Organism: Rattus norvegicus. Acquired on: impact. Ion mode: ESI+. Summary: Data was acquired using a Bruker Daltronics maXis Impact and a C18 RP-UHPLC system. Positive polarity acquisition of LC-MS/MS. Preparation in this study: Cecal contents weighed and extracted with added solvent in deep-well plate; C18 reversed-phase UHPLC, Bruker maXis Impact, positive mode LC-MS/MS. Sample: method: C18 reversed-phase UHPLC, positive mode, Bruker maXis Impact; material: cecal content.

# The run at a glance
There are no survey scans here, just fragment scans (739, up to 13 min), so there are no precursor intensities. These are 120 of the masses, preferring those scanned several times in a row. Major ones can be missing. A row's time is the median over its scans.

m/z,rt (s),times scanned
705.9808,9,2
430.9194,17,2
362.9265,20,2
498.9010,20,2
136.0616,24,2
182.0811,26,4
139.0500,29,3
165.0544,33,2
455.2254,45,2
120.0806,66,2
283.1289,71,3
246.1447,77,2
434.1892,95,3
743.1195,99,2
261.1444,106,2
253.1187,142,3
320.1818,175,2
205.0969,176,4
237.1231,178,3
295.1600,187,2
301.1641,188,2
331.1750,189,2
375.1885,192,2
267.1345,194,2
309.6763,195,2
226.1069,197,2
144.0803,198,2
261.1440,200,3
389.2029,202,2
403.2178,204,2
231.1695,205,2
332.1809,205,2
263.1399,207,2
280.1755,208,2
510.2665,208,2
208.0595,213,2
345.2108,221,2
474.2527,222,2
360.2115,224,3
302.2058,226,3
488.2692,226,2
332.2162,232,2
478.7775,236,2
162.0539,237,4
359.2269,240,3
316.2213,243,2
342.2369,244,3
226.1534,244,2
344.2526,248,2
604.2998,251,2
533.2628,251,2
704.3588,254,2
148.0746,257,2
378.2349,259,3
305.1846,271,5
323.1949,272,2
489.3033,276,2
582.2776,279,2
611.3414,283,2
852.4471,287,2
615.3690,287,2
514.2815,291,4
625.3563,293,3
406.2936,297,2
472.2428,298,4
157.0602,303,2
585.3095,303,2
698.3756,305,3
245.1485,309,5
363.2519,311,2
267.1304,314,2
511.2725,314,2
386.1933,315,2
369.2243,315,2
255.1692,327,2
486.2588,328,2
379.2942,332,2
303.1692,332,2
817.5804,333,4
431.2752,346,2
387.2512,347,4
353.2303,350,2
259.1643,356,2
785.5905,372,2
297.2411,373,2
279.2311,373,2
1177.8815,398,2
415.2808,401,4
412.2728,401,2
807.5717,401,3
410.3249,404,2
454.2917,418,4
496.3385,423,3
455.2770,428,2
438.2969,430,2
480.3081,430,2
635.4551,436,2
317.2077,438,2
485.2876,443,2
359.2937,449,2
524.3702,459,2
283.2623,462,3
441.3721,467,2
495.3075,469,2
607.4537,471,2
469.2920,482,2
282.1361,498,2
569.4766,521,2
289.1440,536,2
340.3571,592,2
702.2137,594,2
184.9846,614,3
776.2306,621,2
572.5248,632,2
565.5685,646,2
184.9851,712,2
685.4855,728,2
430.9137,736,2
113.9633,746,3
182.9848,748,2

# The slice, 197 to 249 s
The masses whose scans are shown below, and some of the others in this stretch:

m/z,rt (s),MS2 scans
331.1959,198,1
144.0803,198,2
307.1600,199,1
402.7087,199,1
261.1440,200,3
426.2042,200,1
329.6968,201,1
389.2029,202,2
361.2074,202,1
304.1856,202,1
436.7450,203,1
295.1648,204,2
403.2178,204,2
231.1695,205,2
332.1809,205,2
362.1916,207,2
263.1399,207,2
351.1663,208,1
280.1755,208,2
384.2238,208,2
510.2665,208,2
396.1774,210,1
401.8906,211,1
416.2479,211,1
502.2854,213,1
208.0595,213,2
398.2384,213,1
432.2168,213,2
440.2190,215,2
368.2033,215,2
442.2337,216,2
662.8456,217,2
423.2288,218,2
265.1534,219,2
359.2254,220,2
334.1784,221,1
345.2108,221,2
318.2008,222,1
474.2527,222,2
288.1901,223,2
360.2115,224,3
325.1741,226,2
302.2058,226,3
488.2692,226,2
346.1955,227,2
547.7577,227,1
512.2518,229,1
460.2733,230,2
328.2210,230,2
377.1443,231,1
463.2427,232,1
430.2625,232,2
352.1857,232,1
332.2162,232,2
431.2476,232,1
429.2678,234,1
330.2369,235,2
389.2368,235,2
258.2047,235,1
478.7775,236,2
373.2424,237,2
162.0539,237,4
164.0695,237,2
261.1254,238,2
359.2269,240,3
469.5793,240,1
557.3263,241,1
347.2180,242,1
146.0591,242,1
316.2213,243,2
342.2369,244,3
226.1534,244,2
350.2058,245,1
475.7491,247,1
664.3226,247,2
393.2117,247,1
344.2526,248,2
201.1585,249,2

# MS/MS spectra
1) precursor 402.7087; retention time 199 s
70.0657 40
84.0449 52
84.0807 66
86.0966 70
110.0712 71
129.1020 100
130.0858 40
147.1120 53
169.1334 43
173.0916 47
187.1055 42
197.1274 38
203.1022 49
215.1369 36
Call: Small ions: 169.1334 C9H17N2O+, 147.1120 C6H15N2O2+, 86.0966 C5H12N+, 84.0807 C5H10N+, 84.0449 C4H6NO+, 70.0657 C4H8N+.

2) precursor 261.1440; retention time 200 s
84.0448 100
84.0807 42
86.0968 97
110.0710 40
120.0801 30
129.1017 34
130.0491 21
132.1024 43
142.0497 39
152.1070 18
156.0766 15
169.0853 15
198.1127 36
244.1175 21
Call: [M+H]+ of C11H20N2O5; probably gamma-Glutamylleucine, CC(C)CC(NC(=O)CCC(N)C(=O)O)C(=O)O or a near isomer. Likely class: Carboxylic acids and derivatives. This scan alone may not settle the call.
Peak assignments: 84.0448 = C4H6NO+ | 84.0807 = C5H10N+ | 86.0968 = C5H12N+ | 130.0491 = C5H8NO3+ | 132.1024 = C6H14NO2+ | 142.0497 = C6H8NO3+ | 152.1070 = C9H14NO+ | 169.0853 = C9H13O3+ loss of C2H8N2O2 | 198.1127 = C10H16NO3+ loss of CH5NO2 | 244.1175 = C11H18NO5+ loss of NH3
Candidates for C11H20N2O5 [M+H]+, with the chance of each: gamma-Glutamylleucine, CC(C)CC(NC(=O)CCC(N)C(=O)O)C(=O)O 0.43 | gamma-Glu-Ile, CCC(C)C(NC(=O)CCC(N)C(=O)O)C(=O)O 0.04 | CC(C)CC(NC(CCC(N)=O)C(=O)O)C(=O)O 0.03 | Glu-Leu, CC(C)CC(NC(=O)C(N)CCC(=O)O)C(=O)O 0.03 | not listed 0.47

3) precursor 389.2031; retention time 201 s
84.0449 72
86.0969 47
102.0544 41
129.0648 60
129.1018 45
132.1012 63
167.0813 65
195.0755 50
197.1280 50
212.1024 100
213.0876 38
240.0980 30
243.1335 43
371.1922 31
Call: [M+H]+ of C16H28N4O7; a weak lead is Glu-Gln-Leu, CC(C)CC(NC(=O)C(CCC(N)=O)NC(=O)C(N)CCC(=O)O)C(=O)O or something close to it.
Peak assignments: 84.0449 = C4H6NO+ | 86.0969 = C5H12N+ | 102.0544 = C4H8NO2+ | 129.0648 = C5H9N2O2+ | 132.1012 = C6H14NO2+ | 167.0813 = C8H11N2O2+ | 195.0755 = C9H11N2O3+ | 197.1280 = C10H17N2O2+ | 212.1024 = C9H14N3O3+ | 213.0876 = C12H11N3O+• | 240.0980 = C10H14N3O4+ | 243.1335 = C11H19N2O4+ | 371.1922 = C16H27N4O6+ loss of H2O
Candidates for C16H28N4O7 [M+H]+, with the chance of each: Glu-Gln-Leu, CC(C)CC(NC(=O)C(CCC(N)=O)NC(=O)C(N)CCC(=O)O)C(=O)O 0.19 | Gln-Glu-Ile, CCC(C)C(NC(=O)C(CCC(=O)O)NC(=O)C(N)CCC(N)=O)C(=O)O 0.06 | Gln-Glu-Leu, CC(C)CC(NC(=O)C(CCC(=O)O)NC(=O)C(N)CCC(N)=O)C(=O)O 0.05 | Glu-Gln-Ile, CCC(C)C(NC(=O)C(CCC(N)=O)NC(=O)C(N)CCC(=O)O)C(=O)O 0.04 | not listed 0.66

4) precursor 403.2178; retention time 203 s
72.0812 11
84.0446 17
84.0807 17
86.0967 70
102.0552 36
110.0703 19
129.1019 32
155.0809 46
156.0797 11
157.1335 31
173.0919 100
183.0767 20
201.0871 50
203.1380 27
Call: Ion C17H31N4O7+, likely [M+H]+ of C17H30N4O7; structure open.
Peak assignments: 72.0812 = C4H10N+ | 84.0446 = C4H6NO+ | 84.0807 = C5H10N+ | 86.0967 = C5H12N+ | 102.0552 = C4H8NO2+ | 110.0703 = C5H8N3+ | 155.0809 = C7H11N2O2+ | 156.0797 = C11H10N+ | 157.1335 = C8H17N2O+ | 173.0919 = C7H13N2O3+ | 183.0767 = C8H11N2O3+ | 201.0871 = C8H13N2O4+ | 203.1380 = C9H19N2O3+

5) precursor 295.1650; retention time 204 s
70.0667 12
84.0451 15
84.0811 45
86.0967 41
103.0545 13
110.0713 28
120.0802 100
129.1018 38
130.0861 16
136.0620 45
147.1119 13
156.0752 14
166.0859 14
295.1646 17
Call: Ion formula probably C15H23N2O4+.
Peak assignments: 84.0451 = C4H6NO+ | 84.0811 = C5H10N+ | 86.0967 = C5H12N+ | 103.0545 = C8H7+ | 130.0861 = C6H12NO2+ | 136.0620 = C7H8N2O+• | 147.1119 = C6H15N2O2+ | 166.0859 = C9H12NO2+ | 295.1646 = precursor
Candidates for C15H22N2O4 [M+H]+, with the chance of each: H-Leu-Tyr-OH, CC(C)CC(N)C(=O)NC(Cc1ccc(O)cc1)C(=O)O 0.07 | 2-(6-aminohexanoylamino)-3-(4-hydroxyphenyl)propanoic acid, NCCCCCC(=O)NC(Cc1ccc(O)cc1)C(=O)O 0.05 | not listed 0.88

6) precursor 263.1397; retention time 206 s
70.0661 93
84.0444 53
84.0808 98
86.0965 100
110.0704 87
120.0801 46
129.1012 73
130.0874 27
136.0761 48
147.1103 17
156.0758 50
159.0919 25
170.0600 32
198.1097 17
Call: Ion formula probably C11H23N2O3S+. Likely class: Carboxylic acids and derivatives. May be an in-source fragment.
Peak assignments: 84.0444 = C4H6NO+ | 84.0808 = C5H10N+ | 86.0965 = C5H12N+ | 136.0761 = C8H10NO+ | 159.0919 = C10H11N2+

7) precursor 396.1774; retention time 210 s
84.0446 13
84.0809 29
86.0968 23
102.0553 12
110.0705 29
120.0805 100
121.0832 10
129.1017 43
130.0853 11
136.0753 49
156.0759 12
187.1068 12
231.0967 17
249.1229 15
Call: Ion formula probably C18H26N3O7+.
Peak assignments: 84.0446 = C4H6NO+ | 84.0809 = C5H10N+ | 86.0968 = C5H12N+ | 102.0553 = C4H8NO2+ | 110.0705 = C5H8N3+ | 130.0853 = C6H12NO2+ | 136.0753 = C8H10NO+ | 156.0759 = C6H10N3O2+ | 187.1068 = C8H15N2O3+ | 231.0967 = C9H15N2O5+ | 249.1229 = C13H17N2O3+

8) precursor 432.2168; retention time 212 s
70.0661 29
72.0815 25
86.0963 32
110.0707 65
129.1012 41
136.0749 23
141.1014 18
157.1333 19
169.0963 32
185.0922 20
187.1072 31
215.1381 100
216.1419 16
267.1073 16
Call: Small ions: 157.1333 C8H17N2O+, 86.0963 C5H12N+, 72.0815 C4H10N+.

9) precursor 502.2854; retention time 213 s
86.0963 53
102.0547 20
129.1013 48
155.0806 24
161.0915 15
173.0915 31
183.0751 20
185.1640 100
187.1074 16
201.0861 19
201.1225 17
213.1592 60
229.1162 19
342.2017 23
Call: Ion formula probably C22H40N5O8+. This spectrum alone may not be enough to confirm it.
Peak assignments: 86.0963 = C5H12N+ | 102.0547 = C4H8NO2+ | 155.0806 = C7H11N2O2+ | 161.0915 = C6H13N2O3+ | 173.0915 = C7H13N2O3+ | 183.0751 = C8H11N2O3+ | 185.1640 = C10H21N2O+ | 187.1074 = C8H15N2O3+ | 201.0861 = C8H13N2O4+ | 201.1225 = C9H17N2O3+ | 213.1592 = C11H21N2O2+ | 342.2017 = C16H28N3O5+

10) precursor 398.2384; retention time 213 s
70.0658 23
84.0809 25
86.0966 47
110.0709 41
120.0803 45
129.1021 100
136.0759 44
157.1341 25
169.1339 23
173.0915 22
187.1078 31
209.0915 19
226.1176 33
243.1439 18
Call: Ion formula probably C18H32N5O5+. This ion alone may not settle the call.
Peak assignments: 70.0658 = C4H8N+ | 84.0809 = C5H10N+ | 86.0966 = C5H12N+ | 110.0709 = C5H8N3+ | 136.0759 = C8H10NO+ | 169.1339 = C9H17N2O+ | 173.0915 = C7H13N2O3+ | 187.1078 = C8H15N2O3+ | 209.0915 = C10H13N2O3+ | 226.1176 = C10H16N3O3+ | 243.1439 = C10H19N4O3+

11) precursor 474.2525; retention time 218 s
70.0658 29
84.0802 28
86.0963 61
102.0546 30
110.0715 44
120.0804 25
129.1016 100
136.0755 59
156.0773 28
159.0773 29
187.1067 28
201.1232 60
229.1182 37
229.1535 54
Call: Ion C20H36N5O8+, likely [M+H]+ of C20H35N5O8; structure open. This scan alone may not settle the call.
Peak assignments: 70.0658 = C4H8N+ | 84.0802 = C5H10N+ | 86.0963 = C5H12N+ | 102.0546 = C4H8NO2+ | 110.0715 = C5H8N3+ | 136.0755 = C8H10NO+ | 187.1067 = C8H15N2O3+ | 201.1232 = C9H17N2O3+ | 229.1182 = C10H17N2O4+ | 229.1535 = C11H21N2O3+

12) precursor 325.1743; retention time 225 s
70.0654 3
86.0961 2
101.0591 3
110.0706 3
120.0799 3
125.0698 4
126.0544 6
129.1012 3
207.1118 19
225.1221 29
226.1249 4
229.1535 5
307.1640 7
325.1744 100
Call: Ion formula probably C16H25N2O5+. This scan alone may not settle the call.
Peak assignments: 70.0654 = C4H8N+ | 86.0961 = C5H12N+ | 101.0591 = C5H9O2+ | 125.0698 = C6H9N2O+ | 126.0544 = C6H8NO2+ | 207.1118 = C11H15N2O2+ | 225.1221 = C11H17N2O3+ | 229.1535 = C11H21N2O3+ loss of C5H4O2 | 307.1640 = C16H23N2O4+ loss of H2O | 325.1744 = precursor

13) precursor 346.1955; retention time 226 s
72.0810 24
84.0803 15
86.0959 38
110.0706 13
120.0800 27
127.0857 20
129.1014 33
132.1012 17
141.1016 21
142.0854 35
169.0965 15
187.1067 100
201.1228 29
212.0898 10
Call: [M+H]+ of C15H27N3O6; a weak lead is Leu-Asp-Val, CC(C)CC(N)C(=O)NC(CC(=O)O)C(=O)NC(C(=O)O)C(C)C or something close to it.
Peak assignments: 72.0810 = C4H10N+ | 84.0803 = C5H10N+ | 86.0959 = C5H12N+ | 110.0706 = C5H8N3+ | 127.0857 = C6H11N2O+ | 132.1012 = C6H14NO2+ | 141.1016 = C7H13N2O+ | 142.0854 = C7H12NO2+ | 169.0965 = C8H13N2O2+ | 187.1067 = C8H15N2O3+ | 201.1228 = C9H17N2O3+ | 212.0898 = C10H14NO4+

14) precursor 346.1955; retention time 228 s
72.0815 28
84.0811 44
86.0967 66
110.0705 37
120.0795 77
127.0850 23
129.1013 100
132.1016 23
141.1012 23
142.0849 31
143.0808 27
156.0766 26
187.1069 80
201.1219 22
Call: [M+H]+ of C15H27N3O6; a weak lead is Leu-Asp-Val, CC(C)CC(N)C(=O)NC(CC(=O)O)C(=O)NC(C(=O)O)C(C)C or something close to it.
Peak assignments: 72.0815 = C4H10N+ | 84.0811 = C5H10N+ | 86.0967 = C5H12N+ | 110.0705 = C5H8N3+ | 132.1016 = C6H14NO2+ | 141.1012 = C7H13N2O+ | 142.0849 = C7H12NO2+ | 143.0808 = C6H11N2O2+ | 156.0766 = C6H10N3O2+ | 187.1069 = C8H15N2O3+ | 201.1219 = C9H17N2O3+

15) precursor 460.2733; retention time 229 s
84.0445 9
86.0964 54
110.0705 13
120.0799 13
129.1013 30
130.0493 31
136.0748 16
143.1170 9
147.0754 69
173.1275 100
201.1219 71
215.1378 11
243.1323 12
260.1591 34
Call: Ion C20H38N5O7+, likely [M+H]+ of C20H37N5O7; structure open.
Peak assignments: 84.0445 = C4H6NO+ | 86.0964 = C5H12N+ | 110.0705 = C5H8N3+ | 130.0493 = C5H8NO3+ | 136.0748 = C8H10NO+ | 143.1170 = C7H15N2O+ | 147.0754 = C5H11N2O3+ | 173.1275 = C8H17N2O2+ | 201.1219 = C9H17N2O3+ | 215.1378 = C10H19N2O3+ | 243.1323 = C11H19N2O4+ | 260.1591 = C11H22N3O4+

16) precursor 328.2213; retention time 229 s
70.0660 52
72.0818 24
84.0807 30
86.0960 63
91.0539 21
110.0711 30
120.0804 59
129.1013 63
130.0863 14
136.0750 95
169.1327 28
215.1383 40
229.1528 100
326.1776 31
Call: Ion C16H30N3O4+, likely [M+H]+ of C16H29N3O4; structure open.
Peak assignments: 84.0807 = C5H10N+ | 86.0960 = C5H12N+ | 91.0539 = C7H7+ | 110.0711 = C5H8N3+ | 130.0863 = C6H12NO2+ | 136.0750 = C8H10NO+ | 169.1327 = C9H17N2O+ | 215.1383 = C10H19N2O3+ | 229.1528 = C11H21N2O3+ loss of C5H9NO
Candidates for C16H29N3O4 [M+H]+, with the chance of each: Diprotin B, CC(C)CC(NC(=O)C1CCCN1C(=O)C(N)C(C)C)C(=O)O 0.15 | CCC(C)C(NC(=O)C1CCCN1C(=O)C(N)C(C)C)C(=O)O 0.11 | not listed 0.74

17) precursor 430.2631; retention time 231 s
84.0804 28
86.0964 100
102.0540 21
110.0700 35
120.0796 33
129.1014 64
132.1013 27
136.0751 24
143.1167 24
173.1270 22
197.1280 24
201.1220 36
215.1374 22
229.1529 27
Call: Ion formula probably C19H36N5O6+. This spectrum alone may not be enough to confirm it.
Peak assignments: 84.0804 = C5H10N+ | 86.0964 = C5H12N+ | 102.0540 = C4H8NO2+ | 110.0700 = C5H8N3+ | 132.1013 = C6H14NO2+ | 136.0751 = C8H10NO+ | 143.1167 = C7H15N2O+ | 173.1270 = C8H17N2O2+ | 197.1280 = C10H17N2O2+ | 201.1220 = C9H17N2O3+ | 215.1374 = C10H19N2O3+ | 229.1529 = C11H21N2O3+

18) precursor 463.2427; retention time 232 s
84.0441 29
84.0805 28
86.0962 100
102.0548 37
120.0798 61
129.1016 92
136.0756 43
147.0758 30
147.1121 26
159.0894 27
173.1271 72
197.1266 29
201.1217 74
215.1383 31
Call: Small ions: 147.1121 C6H15N2O2+, 147.0758 C5H11N2O3+, 136.0756 C8H10NO+, 102.0548 C4H8NO2+, 86.0962 C5H12N+, 84.0805 C5H10N+, 84.0441 C4H6NO+. Candidate ion formulas, none certain: C24H35N2O7+, score 0.31.

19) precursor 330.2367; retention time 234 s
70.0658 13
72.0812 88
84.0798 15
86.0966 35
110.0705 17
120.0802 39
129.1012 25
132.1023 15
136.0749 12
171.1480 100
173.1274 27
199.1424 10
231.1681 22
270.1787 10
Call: Ion C16H32N3O4+, likely [M+H]+ of C16H31N3O4; structure open. This scan alone may not settle the call.
Peak assignments: 70.0658 = C4H8N+ | 72.0812 = C4H10N+ | 84.0798 = C5H10N+ | 86.0966 = C5H12N+ | 110.0705 = C5H8N3+ | 132.1023 = C6H14NO2+ | 136.0749 = C8H10NO+ | 171.1480 = C9H19N2O+ | 173.1274 = C8H17N2O2+ | 199.1424 = C10H19N2O2+ | 231.1681 = C11H23N2O3+ loss of C5H9NO | 270.1787 = C13H24N3O3+ loss of C3H8O

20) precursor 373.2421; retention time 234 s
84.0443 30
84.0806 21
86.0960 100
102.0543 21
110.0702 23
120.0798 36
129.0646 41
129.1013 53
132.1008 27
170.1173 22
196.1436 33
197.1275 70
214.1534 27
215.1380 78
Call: Ion C17H33N4O5+, likely [M+H]+ of C17H32N4O5; structure open. This scan alone may not settle the call.
Peak assignments: 84.0443 = C4H6NO+ | 84.0806 = C5H10N+ | 86.0960 = C5H12N+ | 102.0543 = C4H8NO2+ | 110.0702 = C5H8N3+ | 129.0646 = C5H9N2O2+ | 132.1008 = C6H14NO2+ | 170.1173 = C9H16NO2+ | 196.1436 = C10H18N3O+ | 197.1275 = C10H17N2O2+ | 214.1534 = C10H20N3O2+ | 215.1380 = C10H19N2O3+

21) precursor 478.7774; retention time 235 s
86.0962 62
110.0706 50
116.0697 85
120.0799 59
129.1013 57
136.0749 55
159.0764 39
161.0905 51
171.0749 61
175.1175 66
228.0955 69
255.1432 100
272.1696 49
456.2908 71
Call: Small ions: 161.0905 C6H13N2O3+, 116.0697 C5H10NO2+, 86.0962 C5H12N+.

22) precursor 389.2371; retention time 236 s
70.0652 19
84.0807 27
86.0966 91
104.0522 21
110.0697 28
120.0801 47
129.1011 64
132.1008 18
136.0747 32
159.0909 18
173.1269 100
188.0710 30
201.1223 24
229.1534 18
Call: Ion formula probably C17H33N4O6+.
Peak assignments: 70.0652 = C4H8N+ | 84.0807 = C5H10N+ | 86.0966 = C5H12N+ | 132.1008 = C6H14NO2+ | 136.0747 = C8H10NO+ | 159.0909 = C10H11N2+ | 173.1269 = C8H17N2O2+ | 188.0710 = C11H10NO2+ | 201.1223 = C9H17N2O3+ | 229.1534 = C11H21N2O3+

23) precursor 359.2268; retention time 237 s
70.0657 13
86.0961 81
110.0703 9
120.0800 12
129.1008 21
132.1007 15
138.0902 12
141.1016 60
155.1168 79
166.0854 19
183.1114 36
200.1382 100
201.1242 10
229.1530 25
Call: [M+H]+ of C16H30N4O5; a weak lead is Asn-Ile-Leu, CCC(C)C(NC(=O)C(N)CC(N)=O)C(=O)NC(CC(C)C)C(=O)O or something close to it.
Peak assignments: 70.0657 = C4H8N+ | 86.0961 = C5H12N+ | 110.0703 = C5H8N3+ | 132.1007 = C6H14NO2+ | 138.0902 = C8H12NO+ | 141.1016 = C7H13N2O+ | 155.1168 = C8H15N2O+ | 166.0854 = C9H12NO2+ | 183.1114 = C9H15N2O2+ | 200.1382 = C9H18N3O2+ | 229.1530 = C11H21N2O3+

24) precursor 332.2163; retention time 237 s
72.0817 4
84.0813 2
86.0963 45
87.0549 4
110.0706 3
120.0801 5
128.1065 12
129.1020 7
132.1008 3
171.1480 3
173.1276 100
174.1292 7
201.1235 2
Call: Ion C15H30N3O5+, likely [M+H]+ of C15H29N3O5; structure open. Likely class: Carboxylic acids and derivatives.
Peak assignments: 86.0963 = C5H12N+ | 128.1065 = C7H14NO+ | 173.1276 = C8H17N2O2+
Candidates for C15H29N3O5 [M+H]+, with the chance of each: Ser-Ile-Ile, CCC(C)C(NC(=O)C(NC(=O)C(N)CO)C(C)CC)C(=O)O 0.16 | Ser-Ile-Leu, CCC(C)C(NC(=O)C(N)CO)C(=O)NC(CC(C)C)C(=O)O 0.10 | Ser-Leu-Leu, CC(C)CC(NC(=O)C(CC(C)C)NC(=O)C(N)CO)C(=O)O 0.04 | Ser-Leu-Ile, CCC(C)C(NC(=O)C(CC(C)C)NC(=O)C(N)CO)C(=O)O 0.04 | not listed 0.66

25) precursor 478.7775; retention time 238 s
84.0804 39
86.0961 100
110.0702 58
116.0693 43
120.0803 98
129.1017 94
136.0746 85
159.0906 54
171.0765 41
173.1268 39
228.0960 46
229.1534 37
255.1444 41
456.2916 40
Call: Small ions: 159.0906 C10H11N2+, 116.0693 C5H10NO2+, 110.0702 C5H8N3+, 86.0961 C5H12N+, 84.0804 C5H10N+.

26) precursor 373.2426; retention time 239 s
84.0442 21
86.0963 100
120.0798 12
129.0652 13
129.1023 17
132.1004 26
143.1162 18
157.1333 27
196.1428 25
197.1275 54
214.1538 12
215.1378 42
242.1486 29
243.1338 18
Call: [M+H]+ of C17H32N4O5; a weak lead is Gln-Leu-Ile, CCC(C)C(NC(=O)C(CC(C)C)NC(=O)C(N)CCC(N)=O)C(=O)O or something close to it.
Peak assignments: 84.0442 = C4H6NO+ | 86.0963 = C5H12N+ | 129.0652 = C5H9N2O2+ | 157.1333 = C8H17N2O+ | 196.1428 = C10H18N3O+ | 197.1275 = C10H17N2O2+ | 214.1538 = C10H20N3O2+ | 215.1378 = C10H19N2O3+ | 242.1486 = C11H20N3O3+ | 243.1338 = C11H19N2O4+

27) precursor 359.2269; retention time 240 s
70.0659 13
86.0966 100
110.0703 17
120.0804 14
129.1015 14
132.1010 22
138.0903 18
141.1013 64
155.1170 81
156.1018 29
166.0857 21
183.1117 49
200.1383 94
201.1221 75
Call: [M+H]+ of C16H30N4O5; a weak lead is Asn-Leu-Ile, CCC(C)C(NC(=O)C(CC(C)C)NC(=O)C(N)CC(N)=O)C(=O)O or something close to it. Likely class: Polypeptides.
Peak assignments: 86.0966 = C5H12N+ | 110.0703 = C5H8N3+ | 132.1010 = C6H14NO2+ | 138.0903 = C8H12NO+ | 141.1013 = C7H13N2O+ | 155.1170 = C8H15N2O+ | 156.1018 = C8H14NO2+ | 166.0857 = C9H12NO2+ | 183.1117 = C9H15N2O2+ | 200.1383 = C9H18N3O2+ | 201.1221 = C9H17N2O3+

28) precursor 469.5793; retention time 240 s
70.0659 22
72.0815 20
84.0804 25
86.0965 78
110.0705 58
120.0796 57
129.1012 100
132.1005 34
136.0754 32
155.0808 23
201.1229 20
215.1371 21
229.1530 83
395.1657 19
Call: Small ions: 110.0705 C5H8N3+, 86.0965 C5H12N+, 84.0804 C5H10N+, 72.0815 C4H10N+, 70.0659 C4H8N+.

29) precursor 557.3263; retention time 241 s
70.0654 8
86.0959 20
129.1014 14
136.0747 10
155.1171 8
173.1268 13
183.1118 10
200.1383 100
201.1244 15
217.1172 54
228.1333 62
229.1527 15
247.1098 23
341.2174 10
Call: Ion C25H45N6O8+, likely [M+H]+ of C25H44N6O8; structure open. Likely class: Polypeptides.
Peak assignments: 70.0654 = C4H8N+ | 86.0959 = C5H12N+ | 136.0747 = C8H10NO+ | 155.1171 = C8H15N2O+ | 173.1268 = C8H17N2O2+ | 183.1118 = C9H15N2O2+ | 200.1383 = C9H18N3O2+ | 201.1244 = C12H15N3+• | 217.1172 = C9H17N2O4+ | 228.1333 = C10H18N3O3+ | 247.1098 = C18H15O+

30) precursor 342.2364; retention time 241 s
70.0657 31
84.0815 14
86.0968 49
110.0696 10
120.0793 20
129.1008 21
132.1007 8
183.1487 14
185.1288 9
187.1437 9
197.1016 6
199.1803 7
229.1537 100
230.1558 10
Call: Small ions: 86.0968 C5H12N+, 70.0657 C4H8N+. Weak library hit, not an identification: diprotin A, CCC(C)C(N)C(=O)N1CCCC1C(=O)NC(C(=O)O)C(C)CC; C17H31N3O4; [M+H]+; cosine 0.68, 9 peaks. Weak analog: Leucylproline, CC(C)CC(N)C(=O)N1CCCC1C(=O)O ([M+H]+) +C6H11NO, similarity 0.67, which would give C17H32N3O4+.

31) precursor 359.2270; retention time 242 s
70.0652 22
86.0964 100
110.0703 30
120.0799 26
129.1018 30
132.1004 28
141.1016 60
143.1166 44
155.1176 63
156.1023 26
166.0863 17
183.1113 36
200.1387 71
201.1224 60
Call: [M+H]+ of C16H30N4O5; a weak lead is Asn-Ile-Leu, CCC(C)C(NC(=O)C(N)CC(N)=O)C(=O)NC(CC(C)C)C(=O)O or something close to it. Likely class: Polypeptides.
Peak assignments: 70.0652 = C4H8N+ | 86.0964 = C5H12N+ | 110.0703 = C5H8N3+ | 141.1016 = C7H13N2O+ | 143.1166 = C7H15N2O+ | 155.1176 = C8H15N2O+ | 156.1023 = C8H14NO2+ | 166.0863 = C9H12NO2+ | 183.1113 = C9H15N2O2+ | 200.1387 = C9H18N3O2+ | 201.1224 = C9H17N2O3+

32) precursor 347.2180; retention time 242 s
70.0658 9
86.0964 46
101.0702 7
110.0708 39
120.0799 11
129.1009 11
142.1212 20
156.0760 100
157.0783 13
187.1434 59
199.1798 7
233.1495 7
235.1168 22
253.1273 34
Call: Small ions: 101.0702 C4H9N2O+, 86.0964 C5H12N+, 70.0658 C4H8N+.

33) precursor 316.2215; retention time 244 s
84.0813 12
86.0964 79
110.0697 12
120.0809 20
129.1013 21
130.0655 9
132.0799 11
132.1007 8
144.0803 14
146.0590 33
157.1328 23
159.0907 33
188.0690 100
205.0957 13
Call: Ion C15H30N3O4+, likely [M+H]+ of C15H29N3O4; structure open.
Peak assignments: 84.0813 = C5H10N+ | 86.0964 = C5H12N+ | 130.0655 = C9H8N+ | 132.0799 = C9H10N+ | 132.1007 = C6H14NO2+ | 144.0803 = C10H10N+ | 146.0590 = C9H8NO+ | 157.1328 = C8H17N2O+ | 159.0907 = C10H11N2+
Candidates for C15H29N3O4 [M+H]+, with the chance of each: Leu-Ala-Leu, CC(C)CC(N)C(=O)NC(C)C(=O)NC(CC(C)C)C(=O)O 0.13 | Leu-Ala-Ile, CCC(C)C(NC(=O)C(C)NC(=O)C(N)CC(C)C)C(=O)O 0.04 | Ile-Ala-Leu, CCC(C)C(N)C(=O)NC(C)C(=O)NC(CC(C)C)C(=O)O 0.04 | Ile-Ala-Ile, CCC(C)C(N)C(=O)NC(C)C(=O)NC(C(=O)O)C(C)CC 0.03 | not listed 0.76

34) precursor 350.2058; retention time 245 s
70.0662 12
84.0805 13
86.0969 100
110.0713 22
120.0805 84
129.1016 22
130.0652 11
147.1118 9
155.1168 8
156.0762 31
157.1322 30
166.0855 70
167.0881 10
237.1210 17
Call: Ion C18H28N3O4+, likely [M+H]+ of C18H27N3O4; structure open. This scan alone may not settle the call.
Peak assignments: 84.0805 = C5H10N+ | 86.0969 = C5H12N+ | 110.0713 = C5H8N3+ | 130.0652 = C9H8N+ | 147.1118 = C6H15N2O2+ | 155.1168 = C8H15N2O+ | 156.0762 = C6H10N3O2+ | 157.1322 = C8H17N2O+ | 166.0855 = C9H12NO2+ | 237.1210 = C12H17N2O3+

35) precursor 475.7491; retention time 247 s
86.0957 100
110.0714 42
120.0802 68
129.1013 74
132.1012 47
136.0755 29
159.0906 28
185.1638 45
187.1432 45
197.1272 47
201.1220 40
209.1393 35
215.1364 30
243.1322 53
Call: Small ions: 159.0906 C10H11N2+, 136.0755 C8H10NO+, 86.0957 C5H12N+.

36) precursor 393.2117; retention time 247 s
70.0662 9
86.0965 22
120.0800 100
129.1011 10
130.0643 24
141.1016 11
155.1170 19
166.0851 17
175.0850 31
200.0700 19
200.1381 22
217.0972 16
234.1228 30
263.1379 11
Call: Ion C19H29N4O5+, likely [M+H]+ of C19H28N4O5; structure open. Likely class: Polypeptides.
Peak assignments: 86.0965 = C5H12N+ | 130.0643 = C9H8N+ | 141.1016 = C7H13N2O+ | 155.1170 = C8H15N2O+ | 166.0851 = C9H12NO2+ | 175.0850 = C10H11N2O+ | 200.0700 = C12H10NO2+ | 200.1381 = C9H18N3O2+ | 217.0972 = C12H13N2O2+ | 234.1228 = C12H16N3O2+ | 263.1379 = C14H19N2O3+

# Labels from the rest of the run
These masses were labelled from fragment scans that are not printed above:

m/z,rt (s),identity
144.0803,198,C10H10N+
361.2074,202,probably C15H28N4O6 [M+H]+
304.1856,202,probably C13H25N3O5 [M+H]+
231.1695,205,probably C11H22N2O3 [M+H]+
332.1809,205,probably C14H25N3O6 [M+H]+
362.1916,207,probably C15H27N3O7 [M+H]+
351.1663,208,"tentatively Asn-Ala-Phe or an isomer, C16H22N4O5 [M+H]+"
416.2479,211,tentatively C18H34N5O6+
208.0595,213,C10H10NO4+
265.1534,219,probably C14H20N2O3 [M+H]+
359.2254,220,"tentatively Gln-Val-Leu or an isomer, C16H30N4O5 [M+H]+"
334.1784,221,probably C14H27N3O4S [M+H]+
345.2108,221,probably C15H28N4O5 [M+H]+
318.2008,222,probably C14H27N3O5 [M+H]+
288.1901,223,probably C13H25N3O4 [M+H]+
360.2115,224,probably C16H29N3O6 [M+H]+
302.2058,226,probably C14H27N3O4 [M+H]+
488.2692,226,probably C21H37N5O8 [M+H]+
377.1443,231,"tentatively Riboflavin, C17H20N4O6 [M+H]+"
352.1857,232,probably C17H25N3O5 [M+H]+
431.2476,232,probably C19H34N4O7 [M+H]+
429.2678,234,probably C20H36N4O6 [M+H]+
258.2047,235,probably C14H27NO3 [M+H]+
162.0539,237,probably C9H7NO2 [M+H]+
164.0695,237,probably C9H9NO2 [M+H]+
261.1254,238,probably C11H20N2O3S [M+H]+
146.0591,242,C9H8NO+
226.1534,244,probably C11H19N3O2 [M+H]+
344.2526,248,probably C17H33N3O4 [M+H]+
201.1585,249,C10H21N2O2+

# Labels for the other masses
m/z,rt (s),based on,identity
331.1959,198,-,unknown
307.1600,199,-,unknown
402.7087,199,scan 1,unknown
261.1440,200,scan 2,"likely gamma-Glutamylleucine or an isomer, C11H20N2O5 [M+H]+"
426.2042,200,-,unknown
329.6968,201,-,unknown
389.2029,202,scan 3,"tentatively Glu-Gln-Leu or an isomer, C16H28N4O7 [M+H]+"
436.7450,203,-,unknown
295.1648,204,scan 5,tentatively C15H23N2O4+
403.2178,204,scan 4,probably C17H30N4O7 [M+H]+
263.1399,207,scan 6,tentatively C11H23N2O3S+
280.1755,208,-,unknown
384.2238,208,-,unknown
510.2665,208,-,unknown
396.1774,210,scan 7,tentatively C18H26N3O7+
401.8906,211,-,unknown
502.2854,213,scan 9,tentatively C22H40N5O8+
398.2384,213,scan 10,tentatively C18H32N5O5+
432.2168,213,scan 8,unknown
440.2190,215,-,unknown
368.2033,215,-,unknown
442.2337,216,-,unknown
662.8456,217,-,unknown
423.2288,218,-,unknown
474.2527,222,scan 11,probably C20H35N5O8 [M+H]+
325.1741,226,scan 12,tentatively C16H25N2O5+
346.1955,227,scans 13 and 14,"tentatively Leu-Asp-Val or an isomer, C15H27N3O6 [M+H]+"
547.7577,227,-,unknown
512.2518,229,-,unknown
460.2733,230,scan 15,probably C20H37N5O7 [M+H]+
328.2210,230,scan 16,probably C16H29N3O4 [M+H]+
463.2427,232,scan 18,unknown
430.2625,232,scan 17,tentatively C19H36N5O6+
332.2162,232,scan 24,probably C15H29N3O5 [M+H]+
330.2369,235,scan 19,probably C16H31N3O4 [M+H]+
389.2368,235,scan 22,tentatively C17H33N4O6+
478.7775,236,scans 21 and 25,unknown
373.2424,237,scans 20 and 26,"tentatively Gln-Leu-Ile or an isomer, C17H32N4O5 [M+H]+"
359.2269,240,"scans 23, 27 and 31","tentatively Asn-Ile-Leu or an isomer, C16H30N4O5 [M+H]+"
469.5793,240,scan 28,unknown
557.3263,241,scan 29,probably C25H44N6O8 [M+H]+
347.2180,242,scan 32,unknown
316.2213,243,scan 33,probably C15H29N3O4 [M+H]+
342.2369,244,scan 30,unknown
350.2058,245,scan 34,probably C18H27N3O4 [M+H]+
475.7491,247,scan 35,unknown
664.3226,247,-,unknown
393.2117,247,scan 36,probably C19H28N4O5 [M+H]+